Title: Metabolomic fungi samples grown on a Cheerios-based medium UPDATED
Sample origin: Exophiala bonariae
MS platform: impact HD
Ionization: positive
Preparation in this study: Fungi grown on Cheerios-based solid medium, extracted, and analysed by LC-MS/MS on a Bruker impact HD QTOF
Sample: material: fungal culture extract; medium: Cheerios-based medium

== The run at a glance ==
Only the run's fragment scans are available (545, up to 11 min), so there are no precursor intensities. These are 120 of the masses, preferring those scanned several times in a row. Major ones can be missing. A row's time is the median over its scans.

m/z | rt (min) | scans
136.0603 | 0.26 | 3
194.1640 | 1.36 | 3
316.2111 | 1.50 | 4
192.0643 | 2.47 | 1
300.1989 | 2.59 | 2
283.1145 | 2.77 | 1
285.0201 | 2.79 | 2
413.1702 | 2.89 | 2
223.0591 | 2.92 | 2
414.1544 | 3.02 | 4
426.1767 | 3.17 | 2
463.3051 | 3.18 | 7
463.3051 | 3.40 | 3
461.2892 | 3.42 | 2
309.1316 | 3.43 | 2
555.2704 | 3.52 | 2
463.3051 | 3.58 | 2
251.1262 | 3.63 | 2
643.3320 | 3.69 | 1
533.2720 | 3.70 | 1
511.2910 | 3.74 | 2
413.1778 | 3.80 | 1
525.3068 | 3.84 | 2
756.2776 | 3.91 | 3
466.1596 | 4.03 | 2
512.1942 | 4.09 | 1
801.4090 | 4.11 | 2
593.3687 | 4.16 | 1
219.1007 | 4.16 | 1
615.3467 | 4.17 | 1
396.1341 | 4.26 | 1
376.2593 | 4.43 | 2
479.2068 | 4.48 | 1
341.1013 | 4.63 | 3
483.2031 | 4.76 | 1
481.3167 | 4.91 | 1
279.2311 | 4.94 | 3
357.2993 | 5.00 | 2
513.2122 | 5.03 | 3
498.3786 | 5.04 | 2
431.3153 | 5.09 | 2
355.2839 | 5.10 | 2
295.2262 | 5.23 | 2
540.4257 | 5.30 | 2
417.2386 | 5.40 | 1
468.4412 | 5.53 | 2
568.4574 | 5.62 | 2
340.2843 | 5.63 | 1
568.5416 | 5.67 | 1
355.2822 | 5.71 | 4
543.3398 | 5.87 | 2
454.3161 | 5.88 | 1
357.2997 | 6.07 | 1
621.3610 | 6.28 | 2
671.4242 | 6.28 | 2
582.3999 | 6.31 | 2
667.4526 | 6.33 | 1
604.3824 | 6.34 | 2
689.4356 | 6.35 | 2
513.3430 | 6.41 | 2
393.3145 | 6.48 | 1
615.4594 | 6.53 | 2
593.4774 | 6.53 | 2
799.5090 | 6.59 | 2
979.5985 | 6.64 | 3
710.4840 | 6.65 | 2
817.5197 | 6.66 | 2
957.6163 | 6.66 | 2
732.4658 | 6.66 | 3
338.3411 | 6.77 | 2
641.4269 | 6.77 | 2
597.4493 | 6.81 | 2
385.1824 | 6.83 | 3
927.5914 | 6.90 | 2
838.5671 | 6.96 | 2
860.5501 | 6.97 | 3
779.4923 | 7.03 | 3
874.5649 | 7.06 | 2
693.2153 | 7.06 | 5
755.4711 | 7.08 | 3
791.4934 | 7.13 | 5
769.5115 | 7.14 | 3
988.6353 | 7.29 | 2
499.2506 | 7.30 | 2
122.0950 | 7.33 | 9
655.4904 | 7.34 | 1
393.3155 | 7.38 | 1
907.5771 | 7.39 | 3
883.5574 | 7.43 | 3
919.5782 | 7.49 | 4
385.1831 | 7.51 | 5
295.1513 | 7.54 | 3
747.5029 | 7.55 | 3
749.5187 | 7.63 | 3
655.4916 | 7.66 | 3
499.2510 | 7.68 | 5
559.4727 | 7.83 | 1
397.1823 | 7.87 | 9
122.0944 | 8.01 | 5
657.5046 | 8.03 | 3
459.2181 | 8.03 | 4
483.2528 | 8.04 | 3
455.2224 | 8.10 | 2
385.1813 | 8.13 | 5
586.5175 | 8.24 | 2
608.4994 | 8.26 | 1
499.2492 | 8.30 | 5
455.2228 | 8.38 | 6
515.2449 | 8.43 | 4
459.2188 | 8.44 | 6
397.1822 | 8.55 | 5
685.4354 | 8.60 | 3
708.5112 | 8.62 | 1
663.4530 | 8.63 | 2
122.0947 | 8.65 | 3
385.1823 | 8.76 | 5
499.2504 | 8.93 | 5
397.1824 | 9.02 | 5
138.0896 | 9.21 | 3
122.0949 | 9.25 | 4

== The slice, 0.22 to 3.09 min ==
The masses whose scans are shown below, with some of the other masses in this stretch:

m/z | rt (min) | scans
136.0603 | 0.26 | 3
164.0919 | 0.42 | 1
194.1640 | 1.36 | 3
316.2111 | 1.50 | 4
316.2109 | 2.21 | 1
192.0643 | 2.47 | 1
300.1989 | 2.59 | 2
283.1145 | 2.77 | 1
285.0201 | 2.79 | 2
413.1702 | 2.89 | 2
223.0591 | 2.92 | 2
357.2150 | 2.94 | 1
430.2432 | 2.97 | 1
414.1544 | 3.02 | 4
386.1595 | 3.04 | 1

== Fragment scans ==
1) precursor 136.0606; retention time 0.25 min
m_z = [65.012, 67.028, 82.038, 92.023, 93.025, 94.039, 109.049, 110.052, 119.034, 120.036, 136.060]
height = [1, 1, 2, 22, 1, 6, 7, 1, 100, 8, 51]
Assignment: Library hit: Adenine; C5H5N5; [M+H]+; Nc1ncnc2[nH]cnc12. Class: Organoheterocyclic compounds / Imidazopyrimidines.
Annotated peaks:
- 136.060: C5H6N5+ (precursor)
- 119.034: C5H3N4+
- 109.049: C4H5N4+
- 94.039: C4H4N3+
- 92.023: C4H2N3+
- 82.038: C3H4N3+
- 67.028: C3H3N2+

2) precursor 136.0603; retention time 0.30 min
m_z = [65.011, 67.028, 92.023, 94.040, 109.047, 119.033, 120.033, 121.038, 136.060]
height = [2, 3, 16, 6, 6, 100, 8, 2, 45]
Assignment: Neutral losses: NH3 to 119.033. Candidate ion formulas, none certain: C4H10NO4+, score 0.75.

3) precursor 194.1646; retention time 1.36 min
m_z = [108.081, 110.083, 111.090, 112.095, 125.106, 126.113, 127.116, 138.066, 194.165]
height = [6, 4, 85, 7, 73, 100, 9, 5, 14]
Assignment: Ion formula probably C11H20N3+. This spectrum alone may not be enough to confirm it. (p = 0.83).
Annotated peaks:
- 194.165: C11H20N3+ (precursor)
- 125.106: C7H13N2+
- 111.090: C6H11N2+

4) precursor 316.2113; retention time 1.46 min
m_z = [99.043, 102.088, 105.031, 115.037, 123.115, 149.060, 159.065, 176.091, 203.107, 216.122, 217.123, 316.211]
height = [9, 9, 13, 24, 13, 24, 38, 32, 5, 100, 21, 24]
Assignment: Composition C16H30NO5+; not identified further. This scan alone may not settle the call.

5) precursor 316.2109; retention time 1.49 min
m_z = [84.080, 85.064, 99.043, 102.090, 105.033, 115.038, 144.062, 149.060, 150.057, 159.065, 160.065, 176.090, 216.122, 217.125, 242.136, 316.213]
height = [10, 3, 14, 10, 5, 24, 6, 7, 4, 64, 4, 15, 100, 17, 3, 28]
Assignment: Composition C16H30NO5+; not identified further. This scan alone may not settle the call.

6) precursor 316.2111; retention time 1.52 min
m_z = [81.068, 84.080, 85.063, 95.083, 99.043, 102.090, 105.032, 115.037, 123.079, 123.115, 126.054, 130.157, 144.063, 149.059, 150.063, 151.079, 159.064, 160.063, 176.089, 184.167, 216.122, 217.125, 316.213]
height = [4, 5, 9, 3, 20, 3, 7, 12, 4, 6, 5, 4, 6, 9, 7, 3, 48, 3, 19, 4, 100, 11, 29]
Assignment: Tentatively COC(=O)CCC(=O)OCCN1C(C)(C)CC(O)CC1(C)C (C16H29NO5, [M+H]+). (p = 0.50).
Possible structures for C16H29NO5 [M+H]+ (probability):
- COC(=O)CCC(=O)OCCN1C(C)(C)CC(O)CC1(C)C: 0.50
- C=C(CC(=O)OC)OOCCN1C(C)(C)CC(O)CC1(C)C: 0.06
- COC(=O)CCC(=O)OCCN1C(C)(C)CCC(O)C1(C)C: 0.03
- not listed: 0.41
Annotated peaks:
- 216.122: C10H18NO4+
- 176.089: C7H14NO4+
- 159.064: C7H11O4+
- 149.059: C9H9O2+
- 144.063: C6H10NO3+
- 126.054: C6H8NO2+
- 123.115: C9H15+
- 115.037: C5H7O3+
- 105.032: C7H5O+
- 99.043: C5H7O2+
- 84.080: C5H10N+

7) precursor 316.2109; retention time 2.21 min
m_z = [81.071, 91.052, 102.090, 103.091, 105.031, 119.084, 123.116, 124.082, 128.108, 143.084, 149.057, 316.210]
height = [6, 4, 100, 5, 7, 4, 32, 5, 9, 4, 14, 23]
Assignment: Ion C16H30NO5+, likely [M+H]+ of C16H29NO5; structure open. (p = 0.87). Likely class: Fatty Acyls.
Possible structures for C16H29NO5 [M+H]+ (probability):
- COC(=O)CCC(=O)OCCN1C(C)(C)CC(O)CC1(C)C: 0.21
- COC(=O)CCC(=O)OC1CC(C)(C)N(CCO)C(C)(C)C1 (in silico): 0.06
- not listed: 0.73
Annotated peaks:
- 316.210: C16H30NO5+ (precursor)
- 143.084: C11H11+
- 123.116: C9H15+
- 102.090: C5H12NO+

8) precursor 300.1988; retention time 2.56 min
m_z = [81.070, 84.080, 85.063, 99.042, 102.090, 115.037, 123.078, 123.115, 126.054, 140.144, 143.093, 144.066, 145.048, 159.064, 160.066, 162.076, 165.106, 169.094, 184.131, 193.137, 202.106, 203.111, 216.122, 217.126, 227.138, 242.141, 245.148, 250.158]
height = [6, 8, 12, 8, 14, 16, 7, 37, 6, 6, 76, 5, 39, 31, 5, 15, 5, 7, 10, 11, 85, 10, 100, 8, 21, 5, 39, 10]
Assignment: Small ions: 126.054 C6H8NO2+, 123.115 C9H15+, 84.080 C5H10N+, 81.070 C6H9+.

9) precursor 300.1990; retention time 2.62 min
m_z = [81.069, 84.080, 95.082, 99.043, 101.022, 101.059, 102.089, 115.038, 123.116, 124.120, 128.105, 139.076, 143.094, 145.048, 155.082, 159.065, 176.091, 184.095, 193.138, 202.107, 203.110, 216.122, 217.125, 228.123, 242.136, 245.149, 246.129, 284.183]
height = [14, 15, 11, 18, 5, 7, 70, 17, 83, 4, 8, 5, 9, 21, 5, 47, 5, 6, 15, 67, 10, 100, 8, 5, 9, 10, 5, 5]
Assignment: Reads as magnesium adduct ion (MgC12H31NO4Na+). (p = 0.56)

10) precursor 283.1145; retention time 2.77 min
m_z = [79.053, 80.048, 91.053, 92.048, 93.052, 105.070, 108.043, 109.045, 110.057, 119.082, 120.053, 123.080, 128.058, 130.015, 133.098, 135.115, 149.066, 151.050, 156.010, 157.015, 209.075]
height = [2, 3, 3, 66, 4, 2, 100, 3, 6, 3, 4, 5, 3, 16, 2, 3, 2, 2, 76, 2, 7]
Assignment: Small ions: 123.080 C8H11O+, 92.048 C6H6N+.

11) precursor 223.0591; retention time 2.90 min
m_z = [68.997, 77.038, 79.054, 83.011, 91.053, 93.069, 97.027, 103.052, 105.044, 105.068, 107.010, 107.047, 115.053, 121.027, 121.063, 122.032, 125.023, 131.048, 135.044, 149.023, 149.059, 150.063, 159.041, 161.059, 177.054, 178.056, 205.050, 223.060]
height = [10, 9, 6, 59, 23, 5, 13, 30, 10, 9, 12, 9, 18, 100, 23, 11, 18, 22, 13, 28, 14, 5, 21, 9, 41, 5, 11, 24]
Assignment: Ion C11H11O5+, likely [M+H]+ of C11H10O5; structure open. (p = 0.99).
Annotated peaks:
- 223.060: C11H11O5+ (precursor)
- 161.059: C10H9O2+
- 159.041: C10H7O2+
- 149.059: C9H9O2+
- 135.044: C8H7O2+
- 131.048: C9H7O+
- 125.023: C6H5O3+
- 121.063: C8H9O+
- 121.027: C7H5O2+
- 115.053: C9H7+
- 107.047: C7H7O+
- 105.068: C8H9+
- 97.027: C5H5O2+
- 93.069: C7H9+
- 91.053: C7H7+
- 83.011: C4H3O2+
- 79.054: C6H7+
- 77.038: C6H5+
- 68.997: C3HO2+

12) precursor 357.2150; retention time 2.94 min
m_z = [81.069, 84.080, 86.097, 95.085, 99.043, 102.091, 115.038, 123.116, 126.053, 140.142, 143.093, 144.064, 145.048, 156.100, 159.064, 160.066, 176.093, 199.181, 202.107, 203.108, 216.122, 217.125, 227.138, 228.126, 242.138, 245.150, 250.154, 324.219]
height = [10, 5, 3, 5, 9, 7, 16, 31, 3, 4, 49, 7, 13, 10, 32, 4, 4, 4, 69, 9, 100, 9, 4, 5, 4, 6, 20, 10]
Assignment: Reads as magnesium adduct ion (MgC17H34N2O2Cl+). (p = 0.51)

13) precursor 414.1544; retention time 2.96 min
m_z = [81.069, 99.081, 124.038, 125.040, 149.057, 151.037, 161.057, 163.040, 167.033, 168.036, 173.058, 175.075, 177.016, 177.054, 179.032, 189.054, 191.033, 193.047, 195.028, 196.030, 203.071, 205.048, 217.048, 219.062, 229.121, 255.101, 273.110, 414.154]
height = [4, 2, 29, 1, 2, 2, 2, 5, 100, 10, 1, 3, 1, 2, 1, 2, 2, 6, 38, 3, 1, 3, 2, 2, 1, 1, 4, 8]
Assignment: Ion C22H24NO7+, likely [M+H]+ of C22H23NO7; structure open. (p = 0.77).
Annotated peaks:
- 414.154: C22H24NO7+ (precursor)
- 195.028: C9H7O5+
- 193.047: C10H9O4+
- 167.033: C8H7O4+
- 124.038: C6H6NO2+
- 81.069: C6H9+

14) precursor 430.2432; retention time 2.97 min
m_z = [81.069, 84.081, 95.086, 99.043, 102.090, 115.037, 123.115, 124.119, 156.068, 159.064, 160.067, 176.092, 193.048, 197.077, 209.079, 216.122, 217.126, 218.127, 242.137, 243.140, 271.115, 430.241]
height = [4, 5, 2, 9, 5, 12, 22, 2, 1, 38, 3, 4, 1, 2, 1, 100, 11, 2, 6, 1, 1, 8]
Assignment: [M+H]+ of C21H35NO8, probably COC(=O)CCC(=O)OCCN1C(C)(C)CC(OC(=O)CCC(=O)OC)CC1(C)C. (p = 0.78). Likely class: Carboxylic acids and derivatives.
Possible structures for C21H35NO8 [M+H]+ (probability):
- COC(=O)CCC(=O)OCCN1C(C)(C)CC(OC(=O)CCC(=O)OC)CC1(C)C: 0.78
- not listed: 0.22
Annotated peaks:
- 430.241: C21H36NO8+ (precursor)
- 242.137: C12H20NO4+
- 216.122: C10H18NO4+
- 159.064: C7H11O4+ (piece *CCOC(=O)CCC(=O)OC)
- 123.115: C9H15+
- 115.037: C5H7O3+ (piece *C(=O)CCC(=O)OC)
- 102.090: C5H12NO+
- 99.043: C5H7O2+
- 84.081: C5H10N+ tetrahydropyridinium (piperidine type)

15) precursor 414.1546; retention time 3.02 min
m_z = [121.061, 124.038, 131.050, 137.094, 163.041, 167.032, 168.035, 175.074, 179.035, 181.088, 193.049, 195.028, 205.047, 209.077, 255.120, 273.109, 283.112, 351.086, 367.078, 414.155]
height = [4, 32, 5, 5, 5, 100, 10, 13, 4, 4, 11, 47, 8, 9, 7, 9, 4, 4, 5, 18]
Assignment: Ion C22H24NO7+, likely [M+H]+ of C22H23NO7; structure open. (p = 0.75).
Annotated peaks:
- 414.155: C22H24NO7+ (precursor)
- 273.109: C16H17O4+
- 255.120: C13H19O5+
- 205.047: C11H9O4+
- 175.074: C11H11O2+
- 167.032: C8H7O4+
- 137.094: C9H13O+
- 124.038: C6H6NO2+

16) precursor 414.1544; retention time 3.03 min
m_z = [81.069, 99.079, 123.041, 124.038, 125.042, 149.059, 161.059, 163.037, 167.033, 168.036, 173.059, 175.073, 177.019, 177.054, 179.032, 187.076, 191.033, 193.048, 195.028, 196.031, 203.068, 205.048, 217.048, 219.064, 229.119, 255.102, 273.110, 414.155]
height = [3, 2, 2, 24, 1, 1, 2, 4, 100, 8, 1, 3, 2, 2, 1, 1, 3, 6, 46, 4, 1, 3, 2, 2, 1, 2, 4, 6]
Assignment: Ion C22H24NO7+, likely [M+H]+ of C22H23NO7; structure open. (p = 0.77).
Annotated peaks:
- 414.155: C22H24NO7+ (precursor)
- 273.110: C16H17O4+
- 195.028: C9H7O5+
- 193.048: C10H9O4+
- 167.033: C8H7O4+
- 124.038: C6H6NO2+

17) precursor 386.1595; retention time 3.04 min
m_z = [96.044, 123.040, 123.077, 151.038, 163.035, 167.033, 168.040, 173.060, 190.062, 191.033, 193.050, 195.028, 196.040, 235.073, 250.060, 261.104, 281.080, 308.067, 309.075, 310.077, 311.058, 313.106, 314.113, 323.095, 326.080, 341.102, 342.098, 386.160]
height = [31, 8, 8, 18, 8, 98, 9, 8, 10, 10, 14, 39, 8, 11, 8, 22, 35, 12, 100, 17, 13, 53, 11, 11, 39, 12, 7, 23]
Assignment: Ion formula probably C21H24NO6+. (p = 0.67).
Possible structures for C21H23NO6 [M+H]+ (probability):
- COc1ccc(C=C2Oc3c(ccc(O)c3CN(C)C)C2=O)c(OC)c1OC: 0.11
- COc1cc(OC)c(OC)cc1C=C1Oc2c(ccc(O)c2CN(C)C)C1=O: 0.05
- COc1cc(C=C2Oc3c(ccc(O)c3CN(C)C)C2=O)cc(OC)c1OC: 0.05
- not listed: 0.79
Annotated peaks:
- 386.160: C21H24NO6+ (precursor)
- 314.113: C21H16NO2+
- 313.106: C21H15NO2+•
- 281.080: C20H11NO+•
- 235.073: C16H11O2+
- 193.050: C13H7NO+•
- 191.033: C10H7O4+
- 167.033: C8H7O4+
- 151.038: C8H7O3+
- 96.044: C5H6NO+

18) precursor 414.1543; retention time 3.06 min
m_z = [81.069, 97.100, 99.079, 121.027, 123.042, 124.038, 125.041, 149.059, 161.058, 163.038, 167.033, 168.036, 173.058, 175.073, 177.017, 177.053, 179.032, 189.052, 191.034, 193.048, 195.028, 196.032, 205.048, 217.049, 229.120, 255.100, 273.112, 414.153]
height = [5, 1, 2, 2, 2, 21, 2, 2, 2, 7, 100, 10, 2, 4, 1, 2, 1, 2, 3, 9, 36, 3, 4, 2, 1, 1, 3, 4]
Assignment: Ion C22H24NO7+, likely [M+H]+ of C22H23NO7; structure open. (p = 0.77).
Annotated peaks:
- 414.153: C22H24NO7+ (precursor)
- 205.048: C11H9O4+
- 195.028: C9H7O5+
- 193.048: C10H9O4+
- 167.033: C8H7O4+
- 163.038: C9H7O3+
- 124.038: C6H6NO2+
- 81.069: C6H9+

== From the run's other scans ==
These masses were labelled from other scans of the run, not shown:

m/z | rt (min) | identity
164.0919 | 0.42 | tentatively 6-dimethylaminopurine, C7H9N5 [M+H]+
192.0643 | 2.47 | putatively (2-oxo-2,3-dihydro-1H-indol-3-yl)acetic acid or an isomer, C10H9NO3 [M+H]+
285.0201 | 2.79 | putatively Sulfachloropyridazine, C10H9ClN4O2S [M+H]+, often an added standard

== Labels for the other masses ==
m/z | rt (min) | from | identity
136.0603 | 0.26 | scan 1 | putatively Adenine, C5H5N5 [M+H]+
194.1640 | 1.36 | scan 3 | tentatively C11H20N3+
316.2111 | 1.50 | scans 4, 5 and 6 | tentatively COC(=O)CCC(=O)OCCN1C(C)(C)CC(O)CC1(C)C, C16H29NO5 [M+H]+, usually a lab contaminant
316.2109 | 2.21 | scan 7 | probably C16H29NO5 [M+H]+
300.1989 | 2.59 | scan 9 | probably a magnesium adduct ion
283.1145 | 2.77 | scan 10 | no label
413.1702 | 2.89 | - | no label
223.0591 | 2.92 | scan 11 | probably C11H10O5 [M+H]+
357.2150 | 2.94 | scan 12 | probably a magnesium adduct ion
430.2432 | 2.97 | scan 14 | likely COC(=O)CCC(=O)OCCN1C(C)(C)CC(OC(=O)CCC(=O)OC)CC1(C)C, C21H35NO8 [M+H]+, usually a lab contaminant
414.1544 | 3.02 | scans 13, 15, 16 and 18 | probably C22H23NO7 [M+H]+
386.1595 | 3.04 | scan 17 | tentatively C21H24NO6+